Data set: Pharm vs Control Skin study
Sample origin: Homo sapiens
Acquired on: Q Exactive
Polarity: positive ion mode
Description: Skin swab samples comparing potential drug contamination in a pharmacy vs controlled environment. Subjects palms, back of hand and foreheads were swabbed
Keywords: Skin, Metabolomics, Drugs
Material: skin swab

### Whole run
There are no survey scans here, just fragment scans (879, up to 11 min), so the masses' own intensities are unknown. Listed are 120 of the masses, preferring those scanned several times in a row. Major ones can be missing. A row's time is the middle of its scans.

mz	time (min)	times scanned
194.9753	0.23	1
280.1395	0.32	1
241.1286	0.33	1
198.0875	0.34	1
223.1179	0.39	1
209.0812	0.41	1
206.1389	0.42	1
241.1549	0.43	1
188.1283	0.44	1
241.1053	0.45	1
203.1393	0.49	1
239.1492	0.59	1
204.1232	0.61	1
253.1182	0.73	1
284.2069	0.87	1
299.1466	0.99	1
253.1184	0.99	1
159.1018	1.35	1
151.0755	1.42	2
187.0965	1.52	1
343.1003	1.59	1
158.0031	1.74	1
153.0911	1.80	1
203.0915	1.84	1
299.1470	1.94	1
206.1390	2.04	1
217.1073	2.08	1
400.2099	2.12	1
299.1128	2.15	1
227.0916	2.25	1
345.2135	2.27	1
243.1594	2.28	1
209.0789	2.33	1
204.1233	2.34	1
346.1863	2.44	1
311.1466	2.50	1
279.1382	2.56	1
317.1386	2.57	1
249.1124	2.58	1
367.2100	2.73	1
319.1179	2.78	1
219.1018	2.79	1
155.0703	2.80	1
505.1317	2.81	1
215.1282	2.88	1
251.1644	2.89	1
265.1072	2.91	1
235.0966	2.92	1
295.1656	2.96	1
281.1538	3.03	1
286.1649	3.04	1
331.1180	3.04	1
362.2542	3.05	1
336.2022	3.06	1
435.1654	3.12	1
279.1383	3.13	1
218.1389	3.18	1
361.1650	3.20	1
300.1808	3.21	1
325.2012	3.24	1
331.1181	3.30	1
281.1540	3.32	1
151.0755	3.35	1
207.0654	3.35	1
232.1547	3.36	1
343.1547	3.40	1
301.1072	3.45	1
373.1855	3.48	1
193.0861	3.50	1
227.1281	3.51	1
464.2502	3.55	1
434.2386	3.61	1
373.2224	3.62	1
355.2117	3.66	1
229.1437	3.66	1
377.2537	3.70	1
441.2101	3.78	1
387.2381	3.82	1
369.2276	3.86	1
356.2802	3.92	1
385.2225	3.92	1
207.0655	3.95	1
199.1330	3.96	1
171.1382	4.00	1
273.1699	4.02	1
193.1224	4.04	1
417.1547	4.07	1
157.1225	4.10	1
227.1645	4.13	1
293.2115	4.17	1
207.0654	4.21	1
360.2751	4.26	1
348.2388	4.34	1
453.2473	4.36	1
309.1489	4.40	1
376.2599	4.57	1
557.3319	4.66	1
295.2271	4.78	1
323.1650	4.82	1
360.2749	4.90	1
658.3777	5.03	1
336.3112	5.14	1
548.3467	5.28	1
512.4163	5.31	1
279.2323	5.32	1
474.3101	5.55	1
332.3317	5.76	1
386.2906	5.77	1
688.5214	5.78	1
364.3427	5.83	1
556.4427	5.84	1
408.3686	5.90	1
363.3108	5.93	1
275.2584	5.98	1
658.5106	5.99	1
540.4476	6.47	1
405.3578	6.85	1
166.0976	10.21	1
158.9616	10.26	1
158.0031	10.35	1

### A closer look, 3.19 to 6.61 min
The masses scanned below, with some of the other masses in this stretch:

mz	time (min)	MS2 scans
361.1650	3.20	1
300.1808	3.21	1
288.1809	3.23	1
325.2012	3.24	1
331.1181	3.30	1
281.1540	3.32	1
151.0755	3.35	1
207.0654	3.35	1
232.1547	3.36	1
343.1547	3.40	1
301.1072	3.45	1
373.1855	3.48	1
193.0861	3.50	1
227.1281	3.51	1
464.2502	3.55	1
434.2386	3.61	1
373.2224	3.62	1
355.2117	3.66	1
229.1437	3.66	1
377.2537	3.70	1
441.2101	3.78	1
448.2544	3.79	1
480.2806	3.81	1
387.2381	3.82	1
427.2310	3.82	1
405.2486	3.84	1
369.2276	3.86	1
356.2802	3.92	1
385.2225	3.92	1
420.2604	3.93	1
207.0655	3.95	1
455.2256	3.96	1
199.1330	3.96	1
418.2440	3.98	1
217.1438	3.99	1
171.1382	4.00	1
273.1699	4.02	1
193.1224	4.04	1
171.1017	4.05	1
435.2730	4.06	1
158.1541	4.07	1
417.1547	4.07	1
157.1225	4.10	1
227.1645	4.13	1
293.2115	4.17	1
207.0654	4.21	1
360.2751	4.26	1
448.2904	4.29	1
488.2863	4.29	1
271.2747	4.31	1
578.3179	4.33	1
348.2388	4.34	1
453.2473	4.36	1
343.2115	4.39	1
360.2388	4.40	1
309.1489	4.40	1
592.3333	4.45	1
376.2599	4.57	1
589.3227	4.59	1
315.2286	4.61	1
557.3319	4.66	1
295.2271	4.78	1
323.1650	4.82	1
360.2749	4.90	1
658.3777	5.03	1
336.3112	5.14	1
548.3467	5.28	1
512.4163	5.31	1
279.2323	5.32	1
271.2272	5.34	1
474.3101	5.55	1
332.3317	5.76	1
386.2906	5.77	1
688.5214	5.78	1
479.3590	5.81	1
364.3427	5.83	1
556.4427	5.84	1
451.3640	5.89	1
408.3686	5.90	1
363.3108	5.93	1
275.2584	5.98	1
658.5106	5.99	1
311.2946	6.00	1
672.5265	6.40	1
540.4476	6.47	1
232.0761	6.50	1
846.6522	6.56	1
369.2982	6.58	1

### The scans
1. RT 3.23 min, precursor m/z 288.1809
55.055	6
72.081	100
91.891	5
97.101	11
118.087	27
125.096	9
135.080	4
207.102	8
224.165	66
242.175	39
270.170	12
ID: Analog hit: 3-hydroxynonanoyl valine | CCCCCCC(O)CC(=O)NC(C(=O)O)C(C)C | [M+H]+ | delta +13.9793 | +O -H2. So [M+H]+ of C14H25NO5. Suggests CH2 oxidized to a carbonyl. The scaffold is a hypothesis.
Peak formulas, by exact mass: 55.055 = C4H7+; 72.081 = C4H10N+; 97.101 = C7H13+; 118.087 = C5H12NO2+; 125.096 = C8H13O+; 135.080 = C9H11O+; 224.165 = C13H22NO2+ (loss of CH2O2 + H2O); 242.175 = C13H24NO3+ (loss of CH2O2); 270.170 = C14H24NO4+ (loss of H2O)

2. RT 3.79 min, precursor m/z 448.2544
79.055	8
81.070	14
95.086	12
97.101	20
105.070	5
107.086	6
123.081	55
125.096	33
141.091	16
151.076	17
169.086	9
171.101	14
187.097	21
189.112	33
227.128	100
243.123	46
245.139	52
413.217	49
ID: Tentative composition C21H38NO9+.
Peak formulas, by exact mass: 79.055 = C6H7+; 81.070 = C6H9+; 95.086 = C7H11+; 97.101 = C7H13+; 105.070 = C8H9+; 107.086 = C8H11+; 123.081 = C8H11O+; 125.096 = C8H13O+; 141.091 = C8H13O2+; 151.076 = C9H11O2+; 169.086 = C9H13O3+; 171.101 = C9H15O3+; 187.097 = C9H15O4+; 189.112 = C9H17O4+; 227.128 = C12H19O4+; 243.123 = C12H19O5+; 245.139 = C12H21O5+; 413.217 = C21H33O8+ (loss of H2O + NH3)

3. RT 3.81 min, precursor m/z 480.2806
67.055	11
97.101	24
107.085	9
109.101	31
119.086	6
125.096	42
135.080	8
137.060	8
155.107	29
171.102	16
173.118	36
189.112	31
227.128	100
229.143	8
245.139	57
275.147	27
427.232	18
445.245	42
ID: Tentative composition C22H42NO10+.
Peak formulas, by exact mass: 67.055 = C5H7+; 97.101 = C7H13+; 107.085 = C8H11+; 109.101 = C8H13+; 119.086 = C9H11+; 125.096 = C8H13O+; 135.080 = C9H11O+; 137.060 = C8H9O2+; 155.107 = C9H15O2+; 171.102 = C9H15O3+; 173.118 = C9H17O3+; 189.112 = C9H17O4+; 227.128 = C12H19O4+; 229.143 = C12H21O4+; 245.139 = C12H21O5+; 427.232 = C22H35O8+ (loss of 2 H2O + NH3); 445.245 = C22H37O9+ (loss of H2O + NH3)

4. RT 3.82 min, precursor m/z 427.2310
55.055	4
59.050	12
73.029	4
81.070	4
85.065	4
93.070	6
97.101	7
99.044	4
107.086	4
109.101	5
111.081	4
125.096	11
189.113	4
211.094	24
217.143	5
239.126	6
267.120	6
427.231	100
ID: Tentative composition C20H36NaO8+.
Peak formulas, by exact mass: 55.055 = C4H7+; 59.050 = C3H7O+; 73.029 = C3H5O2+; 81.070 = C6H9+; 85.065 = C5H9O+; 93.070 = C7H9+; 97.101 = C7H13+; 99.044 = C5H7O2+; 107.086 = C8H11+; 109.101 = C8H13+; 111.081 = C7H11O+; 125.096 = C8H13O+; 189.113 = C9H17O4+; 211.094 = C9H16NaO4+; 217.143 = C11H21O4+; 239.126 = C11H20NaO4+; 267.120 = C12H20NaO5+; 427.231 = C20H36NaO8+ (precursor)

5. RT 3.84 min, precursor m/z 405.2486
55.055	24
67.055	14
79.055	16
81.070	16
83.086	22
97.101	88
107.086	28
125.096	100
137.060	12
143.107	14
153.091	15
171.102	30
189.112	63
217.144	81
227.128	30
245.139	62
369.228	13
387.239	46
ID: Tentative composition C20H37O8+.
Peak formulas, by exact mass: 55.055 = C4H7+; 67.055 = C5H7+; 79.055 = C6H7+; 81.070 = C6H9+; 83.086 = C6H11+; 97.101 = C7H13+; 107.086 = C8H11+; 125.096 = C8H13O+; 137.060 = C8H9O2+; 143.107 = C8H15O2+; 153.091 = C9H13O2+; 171.102 = C9H15O3+; 189.112 = C9H17O4+; 217.144 = C11H21O4+; 227.128 = C12H19O4+; 245.139 = C12H21O5+; 369.228 = C20H33O6+ (loss of 2 H2O); 387.239 = C20H35O7+ (loss of H2O)

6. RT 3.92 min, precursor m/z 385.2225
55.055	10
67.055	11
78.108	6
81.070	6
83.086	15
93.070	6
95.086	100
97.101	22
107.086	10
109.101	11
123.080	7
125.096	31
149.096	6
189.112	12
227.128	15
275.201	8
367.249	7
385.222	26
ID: C20H33O7+; most likely C20H32O7 as [M+H]+. No structure assigned. This scan alone may not settle the call. Confidence 0.71.
Peak formulas, by exact mass: 55.055 = C4H7+; 67.055 = C5H7+; 81.070 = C6H9+; 83.086 = C6H11+; 93.070 = C7H9+; 95.086 = C7H11+; 97.101 = C7H13+; 107.086 = C8H11+; 109.101 = C8H13+; 123.080 = C8H11O+; 125.096 = C8H13O+; 149.096 = C10H13O+; 189.112 = C9H17O4+; 227.128 = C12H19O4+; 275.201 = C18H27O2+; 385.222 = C20H33O7+ (precursor)

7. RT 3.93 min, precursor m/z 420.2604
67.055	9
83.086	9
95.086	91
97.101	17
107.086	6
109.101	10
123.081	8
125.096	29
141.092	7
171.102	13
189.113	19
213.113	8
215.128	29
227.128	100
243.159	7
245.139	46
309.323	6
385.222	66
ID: Tentative composition C20H38NO8+.
Peak formulas, by exact mass: 67.055 = C5H7+; 83.086 = C6H11+; 95.086 = C7H11+; 97.101 = C7H13+; 107.086 = C8H11+; 109.101 = C8H13+; 123.081 = C8H11O+; 125.096 = C8H13O+; 141.092 = C8H13O2+; 171.102 = C9H15O3+; 189.113 = C9H17O4+; 213.113 = C11H17O4+; 215.128 = C11H19O4+; 227.128 = C12H19O4+; 243.159 = C13H23O4+; 245.139 = C12H21O5+; 385.222 = C20H33O7+ (loss of H2O + NH3)

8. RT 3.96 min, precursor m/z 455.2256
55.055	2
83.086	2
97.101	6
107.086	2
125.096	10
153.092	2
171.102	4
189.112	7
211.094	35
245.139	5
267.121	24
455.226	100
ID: Tentative composition C21H36NaO9+.
Peak formulas, by exact mass: 55.055 = C4H7+; 83.086 = C6H11+; 97.101 = C7H13+; 107.086 = C8H11+; 125.096 = C8H13O+; 153.092 = C9H13O2+; 171.102 = C9H15O3+; 189.112 = C9H17O4+; 211.094 = C9H16NaO4+; 245.139 = C12H21O5+; 267.121 = C12H20NaO5+; 455.226 = C21H36NaO9+ (precursor)

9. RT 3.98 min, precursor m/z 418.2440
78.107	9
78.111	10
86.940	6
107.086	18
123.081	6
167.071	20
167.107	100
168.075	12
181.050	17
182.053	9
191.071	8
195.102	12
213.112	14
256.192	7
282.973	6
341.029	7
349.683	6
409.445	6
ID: Tentative composition C20H36NO8+. Confidence 0.71.
Peak formulas, by exact mass: 107.086 = C8H11+; 123.081 = C8H11O+; 167.071 = C9H11O3+; 167.107 = C10H15O2+; 181.050 = C9H9O4+; 191.071 = C11H11O3+; 195.102 = C11H15O3+; 213.112 = C11H17O4+; 256.192 = C14H26NO3+

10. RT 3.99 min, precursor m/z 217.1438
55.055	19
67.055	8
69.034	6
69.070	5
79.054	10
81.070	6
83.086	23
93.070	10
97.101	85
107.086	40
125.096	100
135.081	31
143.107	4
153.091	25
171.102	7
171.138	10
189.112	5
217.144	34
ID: Tentatively azelaic acid monoethyl ester, CCOC(=O)CCCCCCCC(=O)O or a related isomer (C11H20O4, [M+H]+). Confidence 0.51.
Peak formulas, by exact mass: 55.055 = C4H7+; 67.055 = C5H7+; 69.034 = C4H5O+; 69.070 = C5H9+; 79.054 = C6H7+; 81.070 = C6H9+; 83.086 = C6H11+; 93.070 = C7H9+; 97.101 = C7H13+; 107.086 = C8H11+; 125.096 = C8H13O+ (loss of C3H8O3); 135.081 = C9H11O+; 143.107 = C8H15O2+ (loss of C3H6O2); 153.091 = C9H13O2+; 171.102 = C9H15O3+ (loss of C2H6O); 171.138 = C10H19O2+ (loss of CH2O2); 189.112 = C9H17O4+ (loss of C2H4); 217.144 = C11H21O4+ (precursor)
Candidates for C11H20O4 [M+H]+, with the chance of each: 47% azelaic acid monoethyl ester, CCOC(=O)CCCCCCCC(=O)O; 3% Undecanedioic acid, O=C(O)CCCCCCCCCC(=O)O; 50% other

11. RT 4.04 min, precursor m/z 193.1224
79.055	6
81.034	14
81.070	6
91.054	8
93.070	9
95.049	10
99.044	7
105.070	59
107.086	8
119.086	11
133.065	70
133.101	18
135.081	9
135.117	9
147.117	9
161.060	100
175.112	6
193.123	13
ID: The ion is C12H17O2+. Confidence 0.99.
Peak formulas, by exact mass: 79.055 = C6H7+; 81.034 = C5H5O+; 81.070 = C6H9+; 91.054 = C7H7+; 93.070 = C7H9+; 95.049 = C6H7O+ (loss of C6H10O); 99.044 = C5H7O2+ (loss of C7H10); 105.070 = C8H9+ (loss of C4H8O2); 107.086 = C8H11+ (loss of C4H6O2); 119.086 = C9H11+ (loss of C3H6O2); 133.065 = C9H9O+ (loss of C3H8O); 133.101 = C10H13+ (loss of C2H4O2); 135.081 = C9H11O+ (loss of C3H6O); 135.117 = C10H15+ (loss of C2H2O2); 147.117 = C11H15+ (loss of CH2O2); 175.112 = C12H15O+ (loss of H2O); 193.123 = C12H17O2+ (precursor)

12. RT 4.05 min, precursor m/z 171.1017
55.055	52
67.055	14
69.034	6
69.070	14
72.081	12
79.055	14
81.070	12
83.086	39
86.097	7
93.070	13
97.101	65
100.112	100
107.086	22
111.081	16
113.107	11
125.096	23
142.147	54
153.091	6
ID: C9H15O3+; most likely C9H14O3 as [M+H]+. No structure assigned. Confidence 0.78.
Peak formulas, by exact mass: 55.055 = C4H7+; 67.055 = C5H7+; 69.034 = C4H5O+; 69.070 = C5H9+; 79.055 = C6H7+ (loss of C3H8O3); 81.070 = C6H9+ (loss of C3H6O3); 83.086 = C6H11+ (loss of C3H4O3); 93.070 = C7H9+ (loss of C2H6O3); 97.101 = C7H13+ (loss of C2H2O3); 107.086 = C8H11+ (loss of CH2O2 + H2O); 111.081 = C7H11O+ (loss of C2H4O2); 125.096 = C8H13O+ (loss of CH2O2); 153.091 = C9H13O2+ (loss of H2O)

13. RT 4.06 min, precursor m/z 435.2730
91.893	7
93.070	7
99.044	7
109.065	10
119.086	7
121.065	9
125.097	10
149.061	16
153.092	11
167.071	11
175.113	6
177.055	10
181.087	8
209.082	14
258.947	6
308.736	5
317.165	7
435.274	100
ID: Tentative composition C23H40NaO6+. Another ion of the same compound would help confirm this. Confidence 0.55.
Peak formulas, by exact mass: 93.070 = C7H9+; 99.044 = C5H7O2+; 109.065 = C7H9O+; 119.086 = C9H11+; 121.065 = C8H9O+; 125.097 = C8H13O+; 149.061 = C9H9O2+; 153.092 = C9H13O2+; 167.071 = C9H11O3+; 175.113 = C12H15O+; 177.055 = C10H9O3+; 181.087 = C10H13O3+; 435.274 = C23H40NaO6+ (precursor)

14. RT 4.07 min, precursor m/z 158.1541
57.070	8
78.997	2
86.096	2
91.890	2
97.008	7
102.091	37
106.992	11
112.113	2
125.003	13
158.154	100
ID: C9H20NO+; most likely C9H19NO as [M+H]+. No structure assigned. Confidence 0.83.
Peak formulas, by exact mass: 57.070 = C4H9+; 86.096 = C5H12N+ (loss of C4H8O); 102.091 = C5H12NO+ (loss of C4H8); 112.113 = C7H14N+ (loss of C2H6O); 158.154 = C9H20NO+ (precursor)

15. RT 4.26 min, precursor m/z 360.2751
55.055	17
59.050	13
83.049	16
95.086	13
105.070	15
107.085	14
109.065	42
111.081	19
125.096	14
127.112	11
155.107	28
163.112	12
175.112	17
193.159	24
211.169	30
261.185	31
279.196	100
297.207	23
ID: The ion is C19H38NO5+. This scan alone may not settle the call. Confidence 0.94.
Peak formulas, by exact mass: 55.055 = C4H7+; 59.050 = C3H7O+; 83.049 = C5H7O+; 95.086 = C7H11+; 105.070 = C8H9+; 107.085 = C8H11+; 109.065 = C7H9O+; 111.081 = C7H11O+; 125.096 = C8H13O+; 127.112 = C8H15O+; 155.107 = C9H15O2+; 163.112 = C11H15O+; 175.112 = C12H15O+; 193.159 = C13H21O+; 211.169 = C13H23O2+; 261.185 = C17H25O2+; 279.196 = C17H27O3+; 297.207 = C17H29O4+

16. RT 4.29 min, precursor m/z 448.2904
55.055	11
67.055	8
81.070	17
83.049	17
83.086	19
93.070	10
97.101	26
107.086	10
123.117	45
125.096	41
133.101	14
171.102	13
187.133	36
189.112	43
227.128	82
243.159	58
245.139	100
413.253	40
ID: Tentative composition C22H42NO8+.
Peak formulas, by exact mass: 55.055 = C4H7+; 67.055 = C5H7+; 81.070 = C6H9+; 83.049 = C5H7O+; 83.086 = C6H11+; 93.070 = C7H9+; 97.101 = C7H13+; 107.086 = C8H11+; 123.117 = C9H15+; 125.096 = C8H13O+; 133.101 = C10H13+; 171.102 = C9H15O3+; 187.133 = C10H19O3+; 189.112 = C9H17O4+; 227.128 = C12H19O4+; 243.159 = C13H23O4+; 245.139 = C12H21O5+; 413.253 = C22H37O7+ (loss of H2O + NH3)

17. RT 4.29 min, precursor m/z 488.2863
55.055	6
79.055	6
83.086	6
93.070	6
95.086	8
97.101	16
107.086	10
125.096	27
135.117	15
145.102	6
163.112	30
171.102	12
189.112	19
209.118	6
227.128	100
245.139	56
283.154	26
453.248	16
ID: Tentative composition C24H42NO9+. Another ion of the same compound would help confirm this. Confidence 0.69.
Peak formulas, by exact mass: 55.055 = C4H7+; 79.055 = C6H7+; 83.086 = C6H11+; 93.070 = C7H9+; 95.086 = C7H11+; 97.101 = C7H13+; 107.086 = C8H11+; 125.096 = C8H13O+; 135.117 = C10H15+; 145.102 = C11H13+; 163.112 = C11H15O+; 171.102 = C9H15O3+; 189.112 = C9H17O4+; 209.118 = C12H17O3+; 227.128 = C12H19O4+; 245.139 = C12H21O5+; 283.154 = C15H23O5+; 453.248 = C24H37O8+ (loss of H2O + NH3)

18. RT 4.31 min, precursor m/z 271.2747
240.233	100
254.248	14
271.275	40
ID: Tentatively N-[3-(methylamino)propyl]dodecanamide, CCCCCCCCCCCC(=O)NCCCNC or a related isomer (C16H34N2O, [M+H]+). Confidence 0.67.
Peak formulas, by exact mass: 240.233 = C15H30NO+ (loss of CH5N); 254.248 = C16H32NO+ (loss of NH3); 271.275 = C16H35N2O+ (precursor)

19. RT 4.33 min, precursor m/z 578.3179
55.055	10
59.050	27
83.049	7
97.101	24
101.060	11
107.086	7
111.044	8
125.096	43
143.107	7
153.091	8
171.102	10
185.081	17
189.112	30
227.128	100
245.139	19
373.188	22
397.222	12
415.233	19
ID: Tentative composition C27H48NO12+.
Peak formulas, by exact mass: 55.055 = C4H7+; 59.050 = C3H7O+; 83.049 = C5H7O+; 97.101 = C7H13+; 101.060 = C5H9O2+; 107.086 = C8H11+; 111.044 = C6H7O2+; 125.096 = C8H13O+; 143.107 = C8H15O2+; 153.091 = C9H13O2+; 171.102 = C9H15O3+; 185.081 = C9H13O4+; 189.112 = C9H17O4+; 227.128 = C12H19O4+; 245.139 = C12H21O5+; 397.222 = C21H33O7+; 415.233 = C21H35O8+

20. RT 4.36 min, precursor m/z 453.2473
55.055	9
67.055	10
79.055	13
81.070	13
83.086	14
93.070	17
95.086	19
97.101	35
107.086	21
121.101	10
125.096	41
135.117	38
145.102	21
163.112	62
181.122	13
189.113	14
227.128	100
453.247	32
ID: Tentative composition C24H37O8+. Another ion of the same compound would help confirm this. Confidence 0.83.
Peak formulas, by exact mass: 55.055 = C4H7+; 67.055 = C5H7+; 79.055 = C6H7+; 81.070 = C6H9+; 83.086 = C6H11+; 93.070 = C7H9+; 95.086 = C7H11+; 97.101 = C7H13+; 107.086 = C8H11+; 121.101 = C9H13+; 125.096 = C8H13O+; 135.117 = C10H15+; 145.102 = C11H13+; 163.112 = C11H15O+; 181.122 = C11H17O2+; 189.113 = C9H17O4+; 227.128 = C12H19O4+; 453.247 = C24H37O8+ (precursor)

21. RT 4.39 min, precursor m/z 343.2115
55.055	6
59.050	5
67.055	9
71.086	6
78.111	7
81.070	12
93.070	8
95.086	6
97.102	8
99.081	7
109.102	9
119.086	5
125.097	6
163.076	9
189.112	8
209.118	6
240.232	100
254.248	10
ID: Tentative composition C18H31O6+. Another ion of the same compound would help confirm this. Some main peaks are unassigned, so the spectrum may be mixed.

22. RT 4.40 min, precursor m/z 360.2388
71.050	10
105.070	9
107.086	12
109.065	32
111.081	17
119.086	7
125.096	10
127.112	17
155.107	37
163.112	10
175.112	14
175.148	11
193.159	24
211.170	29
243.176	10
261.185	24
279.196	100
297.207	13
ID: Tentative formulas, best first: C18H34NO6+ 0.78. Assuming C18H34NO6+: fragment formulas: 279.196 C17H27O3+, 261.185 C17H25O2+, 211.170 C13H23O2+, 193.159 C13H21O+, 175.148 C13H19+, 175.112 C12H15O+, 163.112 C11H15O+, 155.107 C9H15O2+, 127.112 C8H15O+, 125.096 C8H13O+, 119.086 C9H11+, 111.081 C7H11O+, 109.065 C7H9O+, 107.086 C8H11+, 105.070 C8H9+, 71.050 C4H7O+.

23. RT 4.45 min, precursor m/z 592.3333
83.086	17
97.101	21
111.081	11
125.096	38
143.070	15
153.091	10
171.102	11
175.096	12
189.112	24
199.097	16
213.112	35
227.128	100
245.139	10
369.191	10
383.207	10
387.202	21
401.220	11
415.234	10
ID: Tentative composition C28H50NO12+.
Peak formulas, by exact mass: 83.086 = C6H11+; 97.101 = C7H13+; 111.081 = C7H11O+; 125.096 = C8H13O+; 143.070 = C7H11O3+; 153.091 = C9H13O2+; 171.102 = C9H15O3+; 175.096 = C8H15O4+; 189.112 = C9H17O4+; 199.097 = C10H15O4+; 213.112 = C11H17O4+; 227.128 = C12H19O4+; 245.139 = C12H21O5+; 369.191 = C19H29O7+; 383.207 = C20H31O7+; 387.202 = C19H31O8+; 415.234 = C21H35O8+

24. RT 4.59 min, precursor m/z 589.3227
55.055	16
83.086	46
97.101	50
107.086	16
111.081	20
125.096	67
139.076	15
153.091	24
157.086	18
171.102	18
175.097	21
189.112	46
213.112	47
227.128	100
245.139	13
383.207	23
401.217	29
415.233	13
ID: The ion is C29H49O12+. Confidence 1.00.
Peak formulas, by exact mass: 55.055 = C4H7+; 83.086 = C6H11+; 97.101 = C7H13+; 107.086 = C8H11+; 111.081 = C7H11O+; 125.096 = C8H13O+; 139.076 = C8H11O2+; 153.091 = C9H13O2+; 157.086 = C8H13O3+; 171.102 = C9H15O3+; 175.097 = C8H15O4+; 189.112 = C9H17O4+; 213.112 = C11H17O4+; 227.128 = C12H19O4+; 245.139 = C12H21O5+; 383.207 = C20H31O7+; 401.217 = C20H33O8+; 415.233 = C21H35O8+

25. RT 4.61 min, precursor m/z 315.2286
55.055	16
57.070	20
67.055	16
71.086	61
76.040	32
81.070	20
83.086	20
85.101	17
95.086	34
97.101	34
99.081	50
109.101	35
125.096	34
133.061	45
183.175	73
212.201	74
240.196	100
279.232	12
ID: C16H31N2O4+; most likely C16H30N2O4 as [M+H]+. No structure assigned. Confidence 0.93. Class: Carboxylic acids and derivatives.
Peak formulas, by exact mass: 55.055 = C4H7+; 57.070 = C4H9+; 67.055 = C5H7+; 71.086 = C5H11+; 76.040 = C2H6NO2+; 81.070 = C6H9+; 83.086 = C6H11+; 85.101 = C6H13+; 95.086 = C7H11+; 97.101 = C7H13+; 99.081 = C6H11O+; 109.101 = C8H13+; 125.096 = C8H13O+; 133.061 = C4H9N2O3+; 183.175 = C12H23O+; 212.201 = C13H26NO+; 240.196 = C14H26NO2+ (loss of C2H5NO2)
Candidates for C16H30N2O4 [M+H]+, with the chance of each: 44% 2-[[2-(dodecanoylamino)acetyl]amino]acetic acid, CCCCCCCCCCCC(=O)NCC(=O)NCC(=O)O; 56% other

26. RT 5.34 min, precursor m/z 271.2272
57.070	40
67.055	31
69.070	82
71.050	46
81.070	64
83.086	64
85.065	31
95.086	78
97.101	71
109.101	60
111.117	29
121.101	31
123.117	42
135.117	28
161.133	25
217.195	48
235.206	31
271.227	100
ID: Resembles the [M+H-H2O]+ spectrum of FA 16:1 (m/z 237.2213); the precursor differs by +H2O2. That gives C16H31O3+. Most simply two hydroxyls across a double bond, position undetermined. Treat the relationship as a lead only.
Peak formulas, by exact mass: 57.070 = C4H9+; 67.055 = C5H7+; 69.070 = C5H9+; 71.050 = C4H7O+; 81.070 = C6H9+; 83.086 = C6H11+; 85.065 = C5H9O+; 95.086 = C7H11+; 97.101 = C7H13+; 109.101 = C8H13+; 111.117 = C8H15+; 121.101 = C9H13+; 123.117 = C9H15+; 135.117 = C10H15+; 271.227 = C16H31O3+ (precursor)

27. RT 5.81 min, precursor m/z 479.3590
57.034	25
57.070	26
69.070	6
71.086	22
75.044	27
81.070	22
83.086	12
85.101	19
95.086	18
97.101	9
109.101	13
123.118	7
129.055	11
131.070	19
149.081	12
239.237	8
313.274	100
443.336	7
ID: C25H51O8+; most likely C25H50O8 as [M+H]+. No structure assigned. Confidence 0.98.
Peak formulas, by exact mass: 57.034 = C3H5O+; 57.070 = C4H9+; 69.070 = C5H9+; 71.086 = C5H11+; 75.044 = C3H7O2+; 81.070 = C6H9+; 83.086 = C6H11+; 85.101 = C6H13+; 95.086 = C7H11+; 97.101 = C7H13+; 109.101 = C8H13+; 123.118 = C9H15+; 129.055 = C6H9O3+; 131.070 = C6H11O3+; 149.081 = C6H13O4+; 239.237 = C16H31O+; 313.274 = C19H37O3+; 443.336 = C25H47O6+ (loss of 2 H2O)
Candidates for C25H50O8 [M+H]+, with the chance of each: 11% CCCCCCCCCCCCCCCC(=O)OCC(O)COCC(O)COCC(O)CO (in silico); 7% 1,3-bis(2,3-dihydroxypropoxy)propan-2-yl hexadecanoate, CCCCCCCCCCCCCCCC(=O)OC(COCC(O)CO)COCC(O)CO; 6% 1,1-bis(2,3-dihydroxypropoxy)propan-2-yl hexadecanoate, CCCCCCCCCCCCCCCC(=O)OC(C)C(OCC(O)CO)OCC(O)CO; 76% other

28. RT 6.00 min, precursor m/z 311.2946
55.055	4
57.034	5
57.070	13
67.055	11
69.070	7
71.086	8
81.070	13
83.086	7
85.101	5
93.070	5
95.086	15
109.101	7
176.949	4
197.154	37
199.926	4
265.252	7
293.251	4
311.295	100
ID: The ion is C20H39O2+. Confidence 0.99.
Peak formulas, by exact mass: 55.055 = C4H7+; 57.034 = C3H5O+; 57.070 = C4H9+; 67.055 = C5H7+; 69.070 = C5H9+; 71.086 = C5H11+; 81.070 = C6H9+; 83.086 = C6H11+; 85.101 = C6H13+; 93.070 = C7H9+; 95.086 = C7H11+; 109.101 = C8H13+; 197.154 = C12H21O2+; 265.252 = C18H33O+ (loss of C2H6O); 311.295 = C20H39O2+ (precursor)

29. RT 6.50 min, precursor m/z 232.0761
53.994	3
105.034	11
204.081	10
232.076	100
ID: C16H10NO+; most likely C16H9NO as [M+H]+. No structure assigned. Confidence 0.74.
Peak formulas, by exact mass: 105.034 = C7H5O+; 204.081 = C15H10N+ (loss of CO); 232.076 = C16H10NO+ (precursor)
Candidates for C16H9NO [M+H]+, with the chance of each: 8% O=C1C=Nc2cccc3cc4ccccc4c1c23; 6% O=C1N=C2c3ccccc3C=Cc3cccc1c32; 5% O=C1C=Cc2ccnc3c2c1cc1ccccc13; 4% 2-(3-oxo-3-phenylprop-1-ynyl)benzonitrile, N#Cc1ccccc1C#CC(=O)c1ccccc1; 77% other

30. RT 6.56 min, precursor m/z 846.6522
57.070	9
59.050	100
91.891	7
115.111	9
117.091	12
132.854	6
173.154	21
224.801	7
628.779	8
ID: C43H92NO14+; most likely C43H88O14 as [M+NH4]+. No structure assigned. This scan alone may not settle the call. Confidence 0.70.
Peak formulas, by exact mass: 57.070 = C4H9+; 59.050 = C3H7O+; 115.111 = C7H15O+; 117.091 = C6H13O2+; 173.154 = C10H21O2+

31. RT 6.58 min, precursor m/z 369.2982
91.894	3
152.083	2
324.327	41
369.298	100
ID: The ion is C20H42NaO4+. Another ion of the same compound would help confirm this.

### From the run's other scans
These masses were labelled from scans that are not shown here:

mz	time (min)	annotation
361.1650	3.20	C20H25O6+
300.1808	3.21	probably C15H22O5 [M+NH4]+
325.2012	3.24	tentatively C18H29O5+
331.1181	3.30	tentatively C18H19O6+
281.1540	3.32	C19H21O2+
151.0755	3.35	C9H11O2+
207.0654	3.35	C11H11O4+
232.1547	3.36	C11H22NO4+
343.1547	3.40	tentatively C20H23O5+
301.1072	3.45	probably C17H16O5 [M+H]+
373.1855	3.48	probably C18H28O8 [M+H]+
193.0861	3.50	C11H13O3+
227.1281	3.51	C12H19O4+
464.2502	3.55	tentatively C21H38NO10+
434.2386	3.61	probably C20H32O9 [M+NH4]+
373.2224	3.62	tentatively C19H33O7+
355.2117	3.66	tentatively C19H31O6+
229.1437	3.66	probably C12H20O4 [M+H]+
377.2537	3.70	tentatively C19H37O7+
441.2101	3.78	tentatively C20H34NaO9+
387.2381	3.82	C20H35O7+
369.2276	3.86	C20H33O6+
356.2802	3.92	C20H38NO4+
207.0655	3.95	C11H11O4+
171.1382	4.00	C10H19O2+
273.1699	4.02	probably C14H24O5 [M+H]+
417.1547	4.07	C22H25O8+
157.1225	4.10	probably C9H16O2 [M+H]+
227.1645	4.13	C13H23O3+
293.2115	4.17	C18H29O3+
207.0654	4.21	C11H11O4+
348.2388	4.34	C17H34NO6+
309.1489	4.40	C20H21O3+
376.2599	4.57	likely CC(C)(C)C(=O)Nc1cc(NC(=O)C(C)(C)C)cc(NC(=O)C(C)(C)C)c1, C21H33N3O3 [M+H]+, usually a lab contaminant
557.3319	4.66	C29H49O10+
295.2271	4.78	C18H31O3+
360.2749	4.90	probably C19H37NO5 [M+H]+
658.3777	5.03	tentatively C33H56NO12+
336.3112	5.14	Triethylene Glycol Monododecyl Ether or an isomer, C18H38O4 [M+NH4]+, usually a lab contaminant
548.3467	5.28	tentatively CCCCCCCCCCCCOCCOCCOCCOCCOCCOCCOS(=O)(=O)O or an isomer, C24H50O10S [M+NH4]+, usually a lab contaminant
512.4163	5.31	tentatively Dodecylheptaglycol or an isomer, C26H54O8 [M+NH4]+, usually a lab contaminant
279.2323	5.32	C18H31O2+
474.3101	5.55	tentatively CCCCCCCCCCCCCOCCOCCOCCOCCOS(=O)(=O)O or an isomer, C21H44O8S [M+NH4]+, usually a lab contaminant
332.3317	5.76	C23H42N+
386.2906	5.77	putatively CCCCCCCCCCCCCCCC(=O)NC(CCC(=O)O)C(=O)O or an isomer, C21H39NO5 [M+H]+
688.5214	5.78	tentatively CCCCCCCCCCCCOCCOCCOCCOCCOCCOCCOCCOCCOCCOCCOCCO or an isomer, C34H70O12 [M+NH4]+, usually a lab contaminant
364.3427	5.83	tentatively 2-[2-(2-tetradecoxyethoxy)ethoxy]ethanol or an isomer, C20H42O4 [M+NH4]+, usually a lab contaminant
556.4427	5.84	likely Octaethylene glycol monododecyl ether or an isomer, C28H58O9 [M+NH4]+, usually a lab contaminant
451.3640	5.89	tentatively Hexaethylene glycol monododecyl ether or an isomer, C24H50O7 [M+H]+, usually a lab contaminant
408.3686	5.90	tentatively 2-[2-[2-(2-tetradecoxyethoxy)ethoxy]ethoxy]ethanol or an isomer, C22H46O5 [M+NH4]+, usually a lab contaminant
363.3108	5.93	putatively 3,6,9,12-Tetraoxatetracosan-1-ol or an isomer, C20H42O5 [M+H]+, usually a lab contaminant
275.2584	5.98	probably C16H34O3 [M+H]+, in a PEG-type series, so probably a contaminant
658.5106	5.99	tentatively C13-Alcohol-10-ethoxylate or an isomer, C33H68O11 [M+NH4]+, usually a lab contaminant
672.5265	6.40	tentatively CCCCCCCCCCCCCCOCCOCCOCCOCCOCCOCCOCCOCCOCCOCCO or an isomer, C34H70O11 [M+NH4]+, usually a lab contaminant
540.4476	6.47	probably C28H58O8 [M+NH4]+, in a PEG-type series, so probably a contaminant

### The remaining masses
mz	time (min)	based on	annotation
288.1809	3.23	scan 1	probably C14H25NO5 [M+H]+
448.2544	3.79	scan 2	tentatively C21H38NO9+
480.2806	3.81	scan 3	tentatively C22H42NO10+
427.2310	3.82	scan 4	tentatively C20H36NaO8+
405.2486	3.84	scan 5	tentatively C20H37O8+
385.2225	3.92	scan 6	probably C20H32O7 [M+H]+
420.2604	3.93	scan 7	tentatively C20H38NO8+
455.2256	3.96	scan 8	tentatively C21H36NaO9+
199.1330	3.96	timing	probably [M+H-H2O]+ of the molecule that gives 217.1438 (tentatively azelaic acid monoethyl ester or an isomer)
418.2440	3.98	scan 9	tentatively C20H36NO8+
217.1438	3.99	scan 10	tentatively azelaic acid monoethyl ester or an isomer, C11H20O4 [M+H]+
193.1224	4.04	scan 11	C12H17O2+
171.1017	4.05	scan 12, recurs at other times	probably C9H14O3 [M+H]+ (perhaps background, or a peak's tail)
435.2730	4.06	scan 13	tentatively C23H40NaO6+
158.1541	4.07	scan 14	probably C9H19NO [M+H]+
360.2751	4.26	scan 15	probably C19H38NO5+
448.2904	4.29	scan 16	tentatively C22H42NO8+
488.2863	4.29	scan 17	tentatively C24H42NO9+
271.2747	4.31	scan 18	tentatively N-[3-(methylamino)propyl]dodecanamide or an isomer, C16H34N2O [M+H]+, usually a lab contaminant
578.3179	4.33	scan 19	tentatively C27H48NO12+
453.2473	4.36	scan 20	tentatively C24H37O8+
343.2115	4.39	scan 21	tentatively C18H31O6+ (the spectrum may be mixed)
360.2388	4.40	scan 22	no label
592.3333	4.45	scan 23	tentatively C28H50NO12+
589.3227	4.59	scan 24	C29H49O12+
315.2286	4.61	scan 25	probably C16H30N2O4 [M+H]+
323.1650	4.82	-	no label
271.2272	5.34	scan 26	C16H31O3+
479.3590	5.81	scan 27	probably C25H50O8 [M+H]+
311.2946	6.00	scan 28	C20H39O2+
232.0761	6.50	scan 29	probably C16H9NO [M+H]+
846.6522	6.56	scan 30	probably C43H88O14 [M+NH4]+
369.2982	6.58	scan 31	probably C20H42NaO4+

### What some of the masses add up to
- At 3.99 min, 2 masses probably come from one molecule, tentatively azelaic acid monoethyl ester or an isomer (C11H20O4): 217.1438 [M+H]+ and 199.1330 [M+H-H2O]+.